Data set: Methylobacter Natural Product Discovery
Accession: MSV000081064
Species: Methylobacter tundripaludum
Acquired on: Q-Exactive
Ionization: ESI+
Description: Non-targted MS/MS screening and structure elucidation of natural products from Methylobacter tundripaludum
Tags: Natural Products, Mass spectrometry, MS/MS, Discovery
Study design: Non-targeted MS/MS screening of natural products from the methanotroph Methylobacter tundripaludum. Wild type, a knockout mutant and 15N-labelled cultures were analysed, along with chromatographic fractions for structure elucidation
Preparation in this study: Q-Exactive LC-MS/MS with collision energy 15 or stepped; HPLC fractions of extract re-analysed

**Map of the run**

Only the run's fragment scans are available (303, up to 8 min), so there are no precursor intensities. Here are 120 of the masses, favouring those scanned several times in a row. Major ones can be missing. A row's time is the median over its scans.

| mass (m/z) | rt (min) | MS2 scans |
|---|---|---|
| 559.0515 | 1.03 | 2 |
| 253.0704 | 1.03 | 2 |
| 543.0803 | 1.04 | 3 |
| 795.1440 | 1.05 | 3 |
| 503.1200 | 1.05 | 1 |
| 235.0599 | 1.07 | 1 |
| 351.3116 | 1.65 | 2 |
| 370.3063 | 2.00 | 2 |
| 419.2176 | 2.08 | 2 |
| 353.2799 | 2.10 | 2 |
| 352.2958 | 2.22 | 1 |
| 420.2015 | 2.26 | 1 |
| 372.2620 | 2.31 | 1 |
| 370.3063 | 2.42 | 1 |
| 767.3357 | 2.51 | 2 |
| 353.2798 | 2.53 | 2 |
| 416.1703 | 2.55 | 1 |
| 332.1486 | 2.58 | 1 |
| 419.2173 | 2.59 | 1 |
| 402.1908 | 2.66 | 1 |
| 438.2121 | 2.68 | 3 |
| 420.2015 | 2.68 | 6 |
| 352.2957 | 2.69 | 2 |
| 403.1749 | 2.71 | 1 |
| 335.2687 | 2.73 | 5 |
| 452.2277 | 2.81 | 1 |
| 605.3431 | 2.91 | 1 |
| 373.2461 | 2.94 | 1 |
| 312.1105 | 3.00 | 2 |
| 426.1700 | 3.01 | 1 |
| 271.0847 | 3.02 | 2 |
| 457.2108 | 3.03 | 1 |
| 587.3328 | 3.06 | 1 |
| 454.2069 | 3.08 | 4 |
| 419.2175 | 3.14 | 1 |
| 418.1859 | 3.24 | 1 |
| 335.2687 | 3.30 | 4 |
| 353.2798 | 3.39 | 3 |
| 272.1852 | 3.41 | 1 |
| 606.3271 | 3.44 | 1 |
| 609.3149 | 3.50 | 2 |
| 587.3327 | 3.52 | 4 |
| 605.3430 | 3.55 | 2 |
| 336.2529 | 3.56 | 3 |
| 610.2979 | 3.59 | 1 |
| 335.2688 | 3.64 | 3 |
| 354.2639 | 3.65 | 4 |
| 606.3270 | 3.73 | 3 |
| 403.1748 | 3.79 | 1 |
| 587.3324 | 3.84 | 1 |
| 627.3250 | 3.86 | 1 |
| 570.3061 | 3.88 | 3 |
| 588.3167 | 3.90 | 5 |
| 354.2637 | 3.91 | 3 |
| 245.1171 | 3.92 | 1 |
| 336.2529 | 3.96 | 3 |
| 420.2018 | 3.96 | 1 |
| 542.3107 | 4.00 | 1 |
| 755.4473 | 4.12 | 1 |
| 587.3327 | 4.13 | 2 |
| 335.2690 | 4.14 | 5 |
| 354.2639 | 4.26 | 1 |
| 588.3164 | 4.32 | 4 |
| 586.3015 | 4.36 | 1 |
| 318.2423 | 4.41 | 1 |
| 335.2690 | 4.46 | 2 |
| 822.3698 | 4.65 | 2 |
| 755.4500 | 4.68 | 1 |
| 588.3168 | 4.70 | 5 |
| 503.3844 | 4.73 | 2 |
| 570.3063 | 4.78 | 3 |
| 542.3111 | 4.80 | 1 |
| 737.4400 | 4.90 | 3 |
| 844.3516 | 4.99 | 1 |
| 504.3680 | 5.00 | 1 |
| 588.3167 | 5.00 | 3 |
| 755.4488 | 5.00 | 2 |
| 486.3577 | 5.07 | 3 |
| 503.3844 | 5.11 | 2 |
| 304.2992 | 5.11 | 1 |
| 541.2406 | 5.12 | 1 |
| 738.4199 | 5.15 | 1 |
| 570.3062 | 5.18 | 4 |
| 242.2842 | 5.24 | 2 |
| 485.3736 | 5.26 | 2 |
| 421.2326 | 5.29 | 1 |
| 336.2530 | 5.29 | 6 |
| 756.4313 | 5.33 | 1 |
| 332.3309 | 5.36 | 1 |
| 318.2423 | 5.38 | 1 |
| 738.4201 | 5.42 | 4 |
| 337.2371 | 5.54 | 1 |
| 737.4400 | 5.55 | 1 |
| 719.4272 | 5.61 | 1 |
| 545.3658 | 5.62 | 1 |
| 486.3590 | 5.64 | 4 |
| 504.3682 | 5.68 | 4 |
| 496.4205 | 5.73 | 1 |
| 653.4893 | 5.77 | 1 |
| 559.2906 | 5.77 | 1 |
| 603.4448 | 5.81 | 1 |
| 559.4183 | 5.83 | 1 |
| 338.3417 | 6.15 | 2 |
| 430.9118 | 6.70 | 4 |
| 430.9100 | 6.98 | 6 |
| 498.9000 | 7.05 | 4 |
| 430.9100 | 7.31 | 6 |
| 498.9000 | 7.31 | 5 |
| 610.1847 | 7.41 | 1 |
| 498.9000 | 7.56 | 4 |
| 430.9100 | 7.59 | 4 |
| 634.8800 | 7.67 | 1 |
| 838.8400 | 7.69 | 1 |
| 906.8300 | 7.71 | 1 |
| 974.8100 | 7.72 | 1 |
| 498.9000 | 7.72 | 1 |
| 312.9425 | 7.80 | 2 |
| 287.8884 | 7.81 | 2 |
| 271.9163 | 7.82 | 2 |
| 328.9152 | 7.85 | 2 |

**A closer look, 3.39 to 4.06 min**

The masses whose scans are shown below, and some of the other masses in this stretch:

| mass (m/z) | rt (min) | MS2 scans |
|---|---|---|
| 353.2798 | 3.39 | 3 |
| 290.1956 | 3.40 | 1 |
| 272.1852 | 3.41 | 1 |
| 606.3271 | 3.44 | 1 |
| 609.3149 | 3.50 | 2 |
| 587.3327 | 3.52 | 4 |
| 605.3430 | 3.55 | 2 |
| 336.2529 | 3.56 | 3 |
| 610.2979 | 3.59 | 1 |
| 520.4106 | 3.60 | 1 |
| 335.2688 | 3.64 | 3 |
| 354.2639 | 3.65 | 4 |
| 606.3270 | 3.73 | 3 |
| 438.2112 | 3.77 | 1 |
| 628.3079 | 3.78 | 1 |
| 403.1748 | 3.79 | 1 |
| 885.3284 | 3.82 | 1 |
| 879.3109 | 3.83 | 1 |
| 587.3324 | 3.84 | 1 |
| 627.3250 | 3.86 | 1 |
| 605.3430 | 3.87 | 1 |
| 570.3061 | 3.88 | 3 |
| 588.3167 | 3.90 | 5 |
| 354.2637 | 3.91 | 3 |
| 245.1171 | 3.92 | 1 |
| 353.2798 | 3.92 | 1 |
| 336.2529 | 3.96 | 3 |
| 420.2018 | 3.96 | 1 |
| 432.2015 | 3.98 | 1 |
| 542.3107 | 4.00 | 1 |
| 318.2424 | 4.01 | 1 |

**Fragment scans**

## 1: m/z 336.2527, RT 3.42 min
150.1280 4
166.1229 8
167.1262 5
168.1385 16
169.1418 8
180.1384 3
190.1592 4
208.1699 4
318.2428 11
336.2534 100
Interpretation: The ion is C20H34NO3+. Confidence 1.00.
Fragment ions: 150.1280: C10H16N+; 166.1229: C10H16NO+; 180.1384: C11H18NO+; 190.1592: C13H20N+; 208.1699: C13H22NO+; 318.2428: C20H32NO2+; 336.2534: C20H34NO3+ (precursor)

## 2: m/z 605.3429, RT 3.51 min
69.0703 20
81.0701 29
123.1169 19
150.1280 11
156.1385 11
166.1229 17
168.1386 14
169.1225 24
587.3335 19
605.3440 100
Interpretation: Tentative composition C32H49N2O9+. Confidence 0.79.
Fragment ions: 69.0703: C5H9+; 81.0701: C6H9+; 123.1169: C9H15+; 150.1280: C10H16N+; 156.1385: C9H18NO+; 166.1229: C10H16NO+; 169.1225: C10H17O2+; 587.3335: C32H47N2O8+; 605.3440: C32H49N2O9+ (precursor)

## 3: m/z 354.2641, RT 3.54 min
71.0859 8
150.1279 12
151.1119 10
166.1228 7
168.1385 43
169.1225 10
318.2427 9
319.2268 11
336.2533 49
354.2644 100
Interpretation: The ion is C20H36NO4+. Confidence 1.00.
Fragment ions: 71.0859: C5H11+; 150.1279: C10H16N+; 151.1119: C10H15O+; 166.1228: C10H16NO+; 169.1225: C10H17O2+; 318.2427: C20H32NO2+; 319.2268: C20H31O3+; 336.2533: C20H34NO3+; 354.2644: C20H36NO4+ (precursor)

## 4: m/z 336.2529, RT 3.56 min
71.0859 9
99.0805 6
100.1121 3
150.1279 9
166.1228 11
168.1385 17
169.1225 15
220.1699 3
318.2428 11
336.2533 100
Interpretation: The ion is C20H34NO3+. Confidence 1.00.
Fragment ions: 71.0859: C5H11+; 99.0805: C6H11O+; 100.1121: C6H14N+; 150.1279: C10H16N+; 166.1228: C10H16NO+; 169.1225: C10H17O2+; 220.1699: C14H22NO+; 318.2428: C20H32NO2+; 336.2533: C20H34NO3+ (precursor)

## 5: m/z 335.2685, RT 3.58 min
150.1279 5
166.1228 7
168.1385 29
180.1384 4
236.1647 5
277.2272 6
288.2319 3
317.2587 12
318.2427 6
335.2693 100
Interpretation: The ion is C20H35N2O2+. Confidence 1.00.
Fragment ions: 150.1279: C10H16N+; 166.1228: C10H16NO+; 180.1384: C11H18NO+; 236.1647: C14H22NO2+; 277.2272: C17H29N2O+; 288.2319: C19H30NO+; 317.2587: C20H33N2O+; 318.2427: C20H32NO2+; 335.2693: C20H35N2O2+ (precursor)

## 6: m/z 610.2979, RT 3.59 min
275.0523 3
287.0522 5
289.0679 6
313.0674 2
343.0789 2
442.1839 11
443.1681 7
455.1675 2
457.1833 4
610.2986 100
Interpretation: Tentative composition C32H45NNaO9+. Another ion of the same compound would help confirm this. Confidence 0.77.
Fragment ions: 275.0523: C12H12NaO6+; 287.0522: C13H12NaO6+; 289.0679: C13H14NaO6+; 313.0674: C15H14NaO6+; 343.0789: C16H16NaO7+; 455.1675: C23H28NaO8+; 457.1833: C23H30NaO8+; 610.2986: C32H45NNaO9+ (precursor)

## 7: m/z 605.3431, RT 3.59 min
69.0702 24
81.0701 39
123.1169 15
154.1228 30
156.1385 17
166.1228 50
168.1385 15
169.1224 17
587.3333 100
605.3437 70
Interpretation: Tentative composition C32H49N2O9+. Confidence 0.79.
Fragment ions: 69.0702: C5H9+; 81.0701: C6H9+; 123.1169: C9H15+; 154.1228: C9H16NO+; 156.1385: C9H18NO+; 166.1228: C10H16NO+; 169.1224: C10H17O2+; 587.3333: C32H47N2O8+; 605.3437: C32H49N2O9+ (precursor)

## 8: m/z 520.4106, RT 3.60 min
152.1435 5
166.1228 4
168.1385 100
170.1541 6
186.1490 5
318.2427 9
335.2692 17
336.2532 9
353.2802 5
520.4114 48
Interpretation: Tentative composition C30H54N3O4+. Confidence 0.60.
Fragment ions: 152.1435: C10H18N+; 166.1228: C10H16NO+; 170.1541: C10H20NO+; 186.1490: C10H20NO2+; 318.2427: C20H32NO2+; 335.2692: C20H35N2O2+; 336.2532: C20H34NO3+; 353.2802: C20H37N2O3+; 520.4114: C30H54N3O4+ (precursor)

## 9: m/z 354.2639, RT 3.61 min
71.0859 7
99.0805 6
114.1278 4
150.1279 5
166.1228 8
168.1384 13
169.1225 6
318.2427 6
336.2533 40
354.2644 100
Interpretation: Ion C20H36NO4+, likely [M+H]+ of C20H35NO4; structure open. Confidence 0.81.
Fragment ions: 71.0859: C5H11+; 99.0805: C6H11O+; 114.1278: C7H16N+; 150.1279: C10H16N+; 166.1228: C10H16NO+; 169.1225: C10H17O2+; 318.2427: C20H32NO2+; 336.2533: C20H34NO3+; 354.2644: C20H36NO4+ (precursor)

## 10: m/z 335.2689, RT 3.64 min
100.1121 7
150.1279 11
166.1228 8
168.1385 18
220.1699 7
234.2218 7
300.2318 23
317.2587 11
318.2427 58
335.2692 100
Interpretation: The ion is C20H35N2O2+. Confidence 1.00.
Fragment ions: 100.1121: C6H14N+; 150.1279: C10H16N+; 166.1228: C10H16NO+; 220.1699: C14H22NO+; 234.2218: C16H28N+; 300.2318: C20H30NO+; 317.2587: C20H33N2O+; 318.2427: C20H32NO2+; 335.2692: C20H35N2O2+ (precursor)

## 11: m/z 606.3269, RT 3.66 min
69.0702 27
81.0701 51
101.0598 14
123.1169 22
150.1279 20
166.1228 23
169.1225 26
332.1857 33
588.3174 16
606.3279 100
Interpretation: Tentative composition C32H48NO10+. Confidence 0.77.
Fragment ions: 69.0702: C5H9+; 81.0701: C6H9+; 101.0598: C5H9O2+; 123.1169: C9H15+; 150.1279: C10H16N+; 166.1228: C10H16NO+; 169.1225: C10H17O2+; 332.1857: C19H26NO4+; 588.3174: C32H46NO9+; 606.3279: C32H48NO10+ (precursor)

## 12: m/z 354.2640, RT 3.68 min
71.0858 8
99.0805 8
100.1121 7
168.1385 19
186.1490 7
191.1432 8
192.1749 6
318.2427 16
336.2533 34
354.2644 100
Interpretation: Ion C20H36NO4+, likely [M+H]+ of C20H35NO4; structure open. Confidence 0.80.
Fragment ions: 71.0858: C5H11+; 99.0805: C6H11O+; 100.1121: C6H14N+; 186.1490: C10H20NO2+; 191.1432: C13H19O+; 192.1749: C13H22N+; 318.2427: C20H32NO2+; 336.2533: C20H34NO3+; 354.2644: C20H36NO4+ (precursor)

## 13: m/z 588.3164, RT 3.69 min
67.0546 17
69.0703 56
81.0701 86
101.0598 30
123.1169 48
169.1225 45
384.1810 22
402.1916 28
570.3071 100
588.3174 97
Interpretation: Tentative composition C32H46NO9+. Confidence 0.65.
Fragment ions: 67.0546: C5H7+; 69.0703: C5H9+; 81.0701: C6H9+; 101.0598: C5H9O2+; 123.1169: C9H15+; 169.1225: C10H17O2+; 384.1810: C22H26NO5+; 402.1916: C22H28NO6+; 570.3071: C32H44NO8+; 588.3174: C32H46NO9+ (precursor)

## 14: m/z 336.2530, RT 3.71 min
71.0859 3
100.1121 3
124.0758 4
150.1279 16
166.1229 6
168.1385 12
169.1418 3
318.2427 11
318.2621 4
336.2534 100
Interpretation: Appears at about the same time as scan 9, and together they fit one molecule, C20H35NO4, as [M+H]+ there and [M+H-H2O]+ here. So this ion is probably C20H34NO3+.
Fragment ions: 71.0859: C5H11+; 100.1121: C6H14N+; 124.0758: C7H10NO+; 150.1279: C10H16N+; 166.1229: C10H16NO+; 318.2427: C20H32NO2+; 336.2534: C20H34NO3+ (precursor)

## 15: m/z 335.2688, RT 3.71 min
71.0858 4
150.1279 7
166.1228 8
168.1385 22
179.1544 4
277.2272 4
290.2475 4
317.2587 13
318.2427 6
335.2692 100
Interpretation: The ion is C20H35N2O2+. Confidence 1.00.
Fragment ions: 71.0858: C5H11+; 150.1279: C10H16N+; 166.1228: C10H16NO+; 179.1544: C11H19N2+; 277.2272: C17H29N2O+; 290.2475: C19H32NO+; 317.2587: C20H33N2O+; 318.2427: C20H32NO2+; 335.2692: C20H35N2O2+ (precursor)

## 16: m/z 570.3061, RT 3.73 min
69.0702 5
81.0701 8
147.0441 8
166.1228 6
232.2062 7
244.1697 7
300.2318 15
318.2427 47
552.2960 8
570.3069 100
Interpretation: Tentative composition C32H44NO8+. Confidence 0.79.
Fragment ions: 69.0702: C5H9+; 81.0701: C6H9+; 147.0441: C9H7O2+; 166.1228: C10H16NO+; 232.2062: C16H26N+; 244.1697: C16H22NO+; 300.2318: C20H30NO+; 318.2427: C20H32NO2+; 552.2960: C32H42NO7+; 570.3069: C32H44NO8+ (precursor)

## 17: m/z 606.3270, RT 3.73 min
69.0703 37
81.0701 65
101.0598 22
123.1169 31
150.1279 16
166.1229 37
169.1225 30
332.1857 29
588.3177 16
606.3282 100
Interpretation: Tentative composition C32H48NO10+. Confidence 0.77.
Fragment ions: 69.0703: C5H9+; 81.0701: C6H9+; 101.0598: C5H9O2+; 123.1169: C9H15+; 150.1279: C10H16N+; 166.1229: C10H16NO+; 169.1225: C10H17O2+; 332.1857: C19H26NO4+; 588.3177: C32H46NO9+; 606.3282: C32H48NO10+ (precursor)

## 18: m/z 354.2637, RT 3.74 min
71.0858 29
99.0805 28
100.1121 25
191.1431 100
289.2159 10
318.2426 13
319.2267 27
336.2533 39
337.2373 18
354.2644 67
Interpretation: The ion is C20H36NO4+. Confidence 1.00.
Fragment ions: 71.0858: C5H11+; 99.0805: C6H11O+; 100.1121: C6H14N+; 191.1431: C13H19O+; 289.2159: C19H29O2+; 318.2426: C20H32NO2+; 319.2267: C20H31O3+; 336.2533: C20H34NO3+; 337.2373: C20H33O4+; 354.2644: C20H36NO4+ (precursor)

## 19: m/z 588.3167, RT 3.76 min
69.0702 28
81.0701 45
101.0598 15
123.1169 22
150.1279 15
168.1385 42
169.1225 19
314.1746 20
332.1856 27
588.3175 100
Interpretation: Tentative composition C32H46NO9+. Confidence 0.65.
Fragment ions: 69.0702: C5H9+; 81.0701: C6H9+; 101.0598: C5H9O2+; 123.1169: C9H15+; 150.1279: C10H16N+; 169.1225: C10H17O2+; 314.1746: C19H24NO3+; 332.1856: C19H26NO4+; 588.3175: C32H46NO9+ (precursor)

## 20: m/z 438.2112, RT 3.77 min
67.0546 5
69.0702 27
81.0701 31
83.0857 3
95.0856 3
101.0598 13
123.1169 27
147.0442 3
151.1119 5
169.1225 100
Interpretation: Ion C22H32NO8+, likely [M+NH4]+ of C22H28O8; structure open. Confidence 0.88.
Fragment ions: 67.0546: C5H7+; 69.0702: C5H9+; 81.0701: C6H9+; 101.0598: C5H9O2+; 123.1169: C9H15+; 151.1119: C10H15O+; 169.1225: C10H17O2+

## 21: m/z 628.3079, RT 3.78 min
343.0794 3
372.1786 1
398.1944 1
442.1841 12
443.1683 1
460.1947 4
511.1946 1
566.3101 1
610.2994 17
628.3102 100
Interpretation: Tentative composition C32H47NNaO10+. Another ion of the same compound would help confirm this. Confidence 0.75.
Fragment ions: 343.0794: C16H16NaO7+; 372.1786: C19H27NNaO5+; 511.1946: C26H32NaO9+; 566.3101: C31H45NNaO7+; 610.2994: C32H45NNaO9+; 628.3102: C32H47NNaO10+ (precursor)

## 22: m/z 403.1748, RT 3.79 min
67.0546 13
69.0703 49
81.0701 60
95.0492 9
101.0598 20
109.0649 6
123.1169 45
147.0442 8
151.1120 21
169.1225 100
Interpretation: Elutes with scan 20, and the two masses fit one molecule, C22H28O8, as [M+NH4]+ there and [M+H-H2O]+ here. That would make the ion C22H27O7+.
Fragment ions: 67.0546: C5H7+; 69.0703: C5H9+; 81.0701: C6H9+; 95.0492: C6H7O+; 101.0598: C5H9O2+; 109.0649: C7H9O+; 123.1169: C9H15+; 147.0442: C9H7O2+; 151.1120: C10H15O+; 169.1225: C10H17O2+

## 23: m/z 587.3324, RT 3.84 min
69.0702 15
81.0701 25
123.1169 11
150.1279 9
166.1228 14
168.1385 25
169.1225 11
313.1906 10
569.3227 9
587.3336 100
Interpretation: Tentative composition C32H47N2O8+. Confidence 0.84.
Fragment ions: 69.0702: C5H9+; 81.0701: C6H9+; 123.1169: C9H15+; 150.1279: C10H16N+; 166.1228: C10H16NO+; 169.1225: C10H17O2+; 313.1906: C19H25N2O2+; 569.3227: C32H45N2O7+; 587.3336: C32H47N2O8+ (precursor)

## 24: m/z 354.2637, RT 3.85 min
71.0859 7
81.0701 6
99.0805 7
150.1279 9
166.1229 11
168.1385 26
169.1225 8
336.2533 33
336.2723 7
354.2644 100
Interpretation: Ion C20H36NO4+, likely [M+H]+ of C20H35NO4; structure open. Confidence 0.80.
Fragment ions: 71.0859: C5H11+; 81.0701: C6H9+; 99.0805: C6H11O+; 150.1279: C10H16N+; 166.1229: C10H16NO+; 169.1225: C10H17O2+; 336.2533: C20H34NO3+; 354.2644: C20H36NO4+ (precursor)

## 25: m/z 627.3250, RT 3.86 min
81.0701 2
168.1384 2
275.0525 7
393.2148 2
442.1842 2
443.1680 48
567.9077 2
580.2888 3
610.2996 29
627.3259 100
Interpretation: Tentative composition C32H48N2NaO9+. Another ion of the same compound would help confirm this. Confidence 0.77.
Fragment ions: 580.2888: C31H43NNaO8+; 610.2996: C32H45NNaO9+; 627.3259: C32H48N2NaO9+ (precursor)

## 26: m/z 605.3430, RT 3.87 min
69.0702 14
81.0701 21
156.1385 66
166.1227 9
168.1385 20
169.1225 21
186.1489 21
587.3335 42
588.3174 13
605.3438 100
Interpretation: Tentative composition C32H49N2O9+. Confidence 0.79.
Fragment ions: 69.0702: C5H9+; 81.0701: C6H9+; 156.1385: C9H18NO+; 166.1227: C10H16NO+; 169.1225: C10H17O2+; 186.1489: C10H20NO2+; 587.3335: C32H47N2O8+; 588.3174: C32H46NO9+; 605.3438: C32H49N2O9+ (precursor)

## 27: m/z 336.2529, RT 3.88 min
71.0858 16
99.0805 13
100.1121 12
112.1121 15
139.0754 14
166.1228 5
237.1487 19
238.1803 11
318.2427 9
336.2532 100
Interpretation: Appears at about the same time as scan 24, and the two masses fit one molecule, C20H35NO4, as [M+H]+ there and [M+H-H2O]+ here. The ion is then C20H34NO3+.
Fragment ions: 71.0858: C5H11+; 99.0805: C6H11O+; 100.1121: C6H14N+; 112.1121: C7H14N+; 139.0754: C8H11O2+; 166.1228: C10H16NO+; 237.1487: C14H21O3+; 238.1803: C14H24NO2+; 318.2427: C20H32NO2+; 336.2532: C20H34NO3+ (precursor)

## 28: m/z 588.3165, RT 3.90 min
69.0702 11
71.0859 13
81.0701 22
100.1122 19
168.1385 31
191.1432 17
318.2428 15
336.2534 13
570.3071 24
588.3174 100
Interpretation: Ion C32H46NO9+, likely [M+H]+ of C32H45NO9; structure open. Confidence 0.80.
Fragment ions: 69.0702: C5H9+; 71.0859: C5H11+; 81.0701: C6H9+; 100.1122: C6H14N+; 191.1432: C13H19O+; 318.2428: C20H32NO2+; 336.2534: C20H34NO3+; 570.3071: C32H44NO8+; 588.3174: C32H46NO9+ (precursor)
Candidates for C32H45NO9 [M+H]+, with the chance of each: alpha-Lipomycin, CC(C=CC=CC=CC=CC(O)=C1C(=O)C(CCC(=O)O)N(C)C1=O)=CC(C)C(OC1CC(O)C(O)C(C)O1)C(C)C: 38%; CCC1OC2(CCC1(C)O)CC1CC(CC=C(C)C(O)C(C)C=CC=C3COC4C(=NO)C(C)=CC(C(=O)O1)C34O)O2: 7%; CCC1OC2(CCC1CO)CC1CC(CC=C(C)C(O)C(C)C=CC=C3COC4C(=NO)C(C)=CC(C(=O)O1)C34O)O2: 6%; not listed: 49%

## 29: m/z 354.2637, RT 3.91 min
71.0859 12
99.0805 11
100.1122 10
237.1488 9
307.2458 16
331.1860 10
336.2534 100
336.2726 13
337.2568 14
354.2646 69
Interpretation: Ion C20H36NO4+, likely [M+H]+ of C20H35NO4; structure open. Confidence 0.92.
Fragment ions: 71.0859: C5H11+; 99.0805: C6H11O+; 100.1122: C6H14N+; 237.1488: C14H21O3+; 336.2534: C20H34NO3+; 354.2646: C20H36NO4+ (precursor)
Candidates for C20H35NO4 [M+H]+, with the chance of each: CC(C)CCC(N)C1(O)C(O)=C(C(=O)C(C)C)C(=O)C1CCC(C)C: 6%; CC(C)CCC(O)C1(O)C(=N)C(=C(O)C(C)C)C(=O)C1CCC(C)C: 4%; not listed: 90%

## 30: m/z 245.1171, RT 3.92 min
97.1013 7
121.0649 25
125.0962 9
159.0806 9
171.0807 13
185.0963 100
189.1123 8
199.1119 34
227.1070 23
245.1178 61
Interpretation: The ion is C15H17O3+. Confidence 0.99.
Fragment ions: 97.1013: C7H13+; 121.0649: C8H9O+; 125.0962: C8H13O+; 159.0806: C11H11O+; 171.0807: C12H11O+; 185.0963: C13H13O+; 199.1119: C14H15O+; 227.1070: C15H15O2+; 245.1178: C15H17O3+ (precursor)

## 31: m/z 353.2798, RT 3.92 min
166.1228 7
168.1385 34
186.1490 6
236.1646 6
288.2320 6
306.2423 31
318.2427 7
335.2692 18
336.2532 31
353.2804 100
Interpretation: Ion C20H37N2O3+, likely [M+H]+ of C20H36N2O3; structure open. Confidence 0.84.
Fragment ions: 166.1228: C10H16NO+; 186.1490: C10H20NO2+; 236.1646: C14H22NO2+; 288.2320: C19H30NO+; 306.2423: C19H32NO2+; 318.2427: C20H32NO2+; 335.2692: C20H35N2O2+; 336.2532: C20H34NO3+; 353.2804: C20H37N2O3+ (precursor)

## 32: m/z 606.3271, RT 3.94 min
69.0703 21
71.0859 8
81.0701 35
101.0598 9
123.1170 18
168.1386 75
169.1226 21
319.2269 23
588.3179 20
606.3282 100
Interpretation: Tentative composition C32H48NO10+. Another ion of the same compound would help confirm this. Confidence 0.74.
Fragment ions: 69.0703: C5H9+; 71.0859: C5H11+; 81.0701: C6H9+; 101.0598: C5H9O2+; 123.1170: C9H15+; 169.1226: C10H17O2+; 319.2269: C20H31O3+; 588.3179: C32H46NO9+; 606.3282: C32H48NO10+ (precursor)

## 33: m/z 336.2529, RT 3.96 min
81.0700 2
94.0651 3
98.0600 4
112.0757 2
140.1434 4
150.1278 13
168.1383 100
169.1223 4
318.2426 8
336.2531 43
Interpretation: Comes out with scan 24, and the two masses fit one molecule, C20H35NO4, as [M+H]+ there and [M+H-H2O]+ here. That would make the ion C20H34NO3+.
Fragment ions: 98.0600: C5H8NO+; 140.1434: C9H18N+; 150.1278: C10H16N+; 169.1223: C10H17O2+; 318.2426: C20H32NO2+; 336.2531: C20H34NO3+ (precursor)

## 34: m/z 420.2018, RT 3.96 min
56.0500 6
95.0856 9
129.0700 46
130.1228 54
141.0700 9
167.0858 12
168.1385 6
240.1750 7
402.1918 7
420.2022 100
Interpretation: The ion is C22H30NO7+. Confidence 0.93.
Fragment ions: 56.0500: C3H6N+; 95.0856: C7H11+; 129.0700: C10H9+; 130.1228: C7H16NO+; 141.0700: C11H9+; 167.0858: C13H11+; 240.1750: C17H22N+; 402.1918: C22H28NO6+; 420.2022: C22H30NO7+ (precursor)

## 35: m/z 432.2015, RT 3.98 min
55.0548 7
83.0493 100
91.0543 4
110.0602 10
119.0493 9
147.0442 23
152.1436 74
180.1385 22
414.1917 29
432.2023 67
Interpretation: Level 4: C23H30NO7+.
Fragment ions: 55.0548: C4H7+; 83.0493: C5H7O+; 110.0602: C6H8NO+; 119.0493: C8H7O+; 147.0442: C9H7O2+; 152.1436: C10H18N+; 180.1385: C11H18NO+; 414.1917: C23H28NO6+; 432.2023: C23H30NO7+ (precursor)

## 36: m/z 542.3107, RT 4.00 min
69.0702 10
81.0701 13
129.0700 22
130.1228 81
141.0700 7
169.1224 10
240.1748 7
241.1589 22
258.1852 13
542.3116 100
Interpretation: Formula only (level 4): ion C31H44NO7+; adduct uncertain.
Fragment ions: 69.0702: C5H9+; 81.0701: C6H9+; 129.0700: C10H9+; 130.1228: C7H16NO+; 141.0700: C11H9+; 169.1224: C10H17O2+; 240.1748: C17H22N+; 241.1589: C17H21O+; 258.1852: C17H24NO+; 542.3116: C31H44NO7+ (precursor)

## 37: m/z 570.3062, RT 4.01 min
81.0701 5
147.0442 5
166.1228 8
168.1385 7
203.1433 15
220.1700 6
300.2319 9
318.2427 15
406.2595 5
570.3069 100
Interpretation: Appears at about the same time as scan 28, and the two masses fit one molecule, C32H45NO9, as [M+H]+ there and [M+H-H2O]+ here. The ion is then C32H44NO8+.
Fragment ions: 81.0701: C6H9+; 147.0442: C9H7O2+; 166.1228: C10H16NO+; 203.1433: C14H19O+; 220.1700: C14H22NO+; 300.2319: C20H30NO+; 318.2427: C20H32NO2+; 406.2595: C23H36NO5+; 570.3069: C32H44NO8+ (precursor)

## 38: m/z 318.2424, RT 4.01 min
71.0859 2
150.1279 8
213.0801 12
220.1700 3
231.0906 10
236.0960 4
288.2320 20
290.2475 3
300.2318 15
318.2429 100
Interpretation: The ion is C20H32NO2+. Confidence 0.99.
Fragment ions: 71.0859: C5H11+; 150.1279: C10H16N+; 220.1700: C14H22NO+; 288.2320: C19H30NO+; 290.2475: C19H32NO+; 300.2318: C20H30NO+; 318.2429: C20H32NO2+ (precursor)

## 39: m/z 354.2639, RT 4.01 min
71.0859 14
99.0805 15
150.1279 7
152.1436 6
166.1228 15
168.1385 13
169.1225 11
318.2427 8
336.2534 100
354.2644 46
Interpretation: Ion C20H36NO4+, likely [M+H]+ of C20H35NO4; structure open. Confidence 0.80.
Fragment ions: 71.0859: C5H11+; 99.0805: C6H11O+; 150.1279: C10H16N+; 152.1436: C10H18N+; 166.1228: C10H16NO+; 169.1225: C10H17O2+; 318.2427: C20H32NO2+; 336.2534: C20H34NO3+; 354.2644: C20H36NO4+ (precursor)

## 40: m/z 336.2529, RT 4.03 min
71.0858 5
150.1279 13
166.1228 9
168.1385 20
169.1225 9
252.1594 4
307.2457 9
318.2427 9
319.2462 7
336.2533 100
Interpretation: Appears at about the same time as scan 24, and the two masses fit one molecule, C20H35NO4, as [M+H]+ there and [M+H-H2O]+ here. So this ion is probably C20H34NO3+.
Fragment ions: 71.0858: C5H11+; 150.1279: C10H16N+; 166.1228: C10H16NO+; 169.1225: C10H17O2+; 252.1594: C14H22NO3+; 318.2427: C20H32NO2+; 336.2533: C20H34NO3+ (precursor)

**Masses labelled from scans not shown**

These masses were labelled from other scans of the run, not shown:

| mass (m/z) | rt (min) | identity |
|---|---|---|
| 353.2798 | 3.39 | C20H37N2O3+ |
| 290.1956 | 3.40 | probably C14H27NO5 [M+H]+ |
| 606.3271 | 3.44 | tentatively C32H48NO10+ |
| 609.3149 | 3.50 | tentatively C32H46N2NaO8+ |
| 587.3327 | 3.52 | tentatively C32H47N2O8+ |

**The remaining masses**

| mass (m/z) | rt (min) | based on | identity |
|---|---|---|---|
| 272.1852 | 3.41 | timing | probably [M+H-H2O]+ of the molecule that gives 290.1956 (C14H27NO5) |
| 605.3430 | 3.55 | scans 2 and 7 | tentatively C32H49N2O9+ |
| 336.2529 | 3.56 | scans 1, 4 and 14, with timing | probably [M+H-H2O]+ of the molecule that gives 354.2639 (C20H35NO4) |
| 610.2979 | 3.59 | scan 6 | tentatively C32H45NNaO9+ |
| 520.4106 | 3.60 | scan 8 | tentatively C30H54N3O4+ |
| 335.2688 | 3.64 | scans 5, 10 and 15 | C20H35N2O2+ |
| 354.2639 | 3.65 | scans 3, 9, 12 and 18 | probably C20H35NO4 [M+H]+ |
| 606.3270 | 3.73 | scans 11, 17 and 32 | tentatively C32H48NO10+ |
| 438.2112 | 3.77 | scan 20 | probably C22H28O8 [M+NH4]+ |
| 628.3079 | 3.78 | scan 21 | tentatively C32H47NNaO10+ |
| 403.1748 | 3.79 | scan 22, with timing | probably [M+H-H2O]+ of the molecule that gives 438.2112 (C22H28O8) |
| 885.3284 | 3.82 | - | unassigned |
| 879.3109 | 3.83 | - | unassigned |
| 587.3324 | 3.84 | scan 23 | tentatively C32H47N2O8+ |
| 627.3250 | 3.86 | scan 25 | tentatively C32H48N2NaO9+ |
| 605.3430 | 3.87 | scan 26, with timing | probably [M+NH4]+ of the molecule that gives 588.3167 (C32H45NO9) |
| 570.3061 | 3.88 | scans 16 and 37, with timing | probably [M+H-H2O]+ of the molecule that gives 588.3167 (C32H45NO9) |
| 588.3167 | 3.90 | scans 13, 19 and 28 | probably C32H45NO9 [M+H]+ |
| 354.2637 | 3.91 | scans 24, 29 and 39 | probably C20H35NO4 [M+H]+ |
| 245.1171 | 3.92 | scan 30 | C15H17O3+ |
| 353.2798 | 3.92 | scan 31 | probably C20H36N2O3 [M+H]+ |
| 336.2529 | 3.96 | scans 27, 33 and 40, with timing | probably [M+H-NH3]+ of the molecule that gives 353.2798 (C20H36N2O3) |
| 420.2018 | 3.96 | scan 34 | C22H30NO7+ |
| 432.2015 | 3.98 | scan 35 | C23H30NO7+ |
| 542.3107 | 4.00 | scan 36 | C31H44NO7+ |
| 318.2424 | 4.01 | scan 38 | C20H32NO2+ |

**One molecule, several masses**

- At 3.40 min, 2 masses probably come from one molecule, C14H27NO5: 290.1956 [M+H]+ and 272.1852 [M+H-H2O]+.
- At 3.65 min, 2 masses probably come from one molecule, C20H35NO4: 354.2639 [M+H]+ and 336.2529 [M+H-H2O]+.
- At 3.77 min, 2 masses probably come from one molecule, C22H28O8: 438.2112 [M+NH4]+ and 403.1748 [M+H-H2O]+.
- At 3.90 min, 3 masses probably come from one molecule, C32H45NO9: 588.3167 [M+H]+, 605.3430 [M+NH4]+ and 570.3061 [M+H-H2O]+.
- At 3.92 min, 2 masses probably come from one molecule, C20H36N2O3: 353.2798 [M+H]+ and 336.2529 [M+H-NH3]+.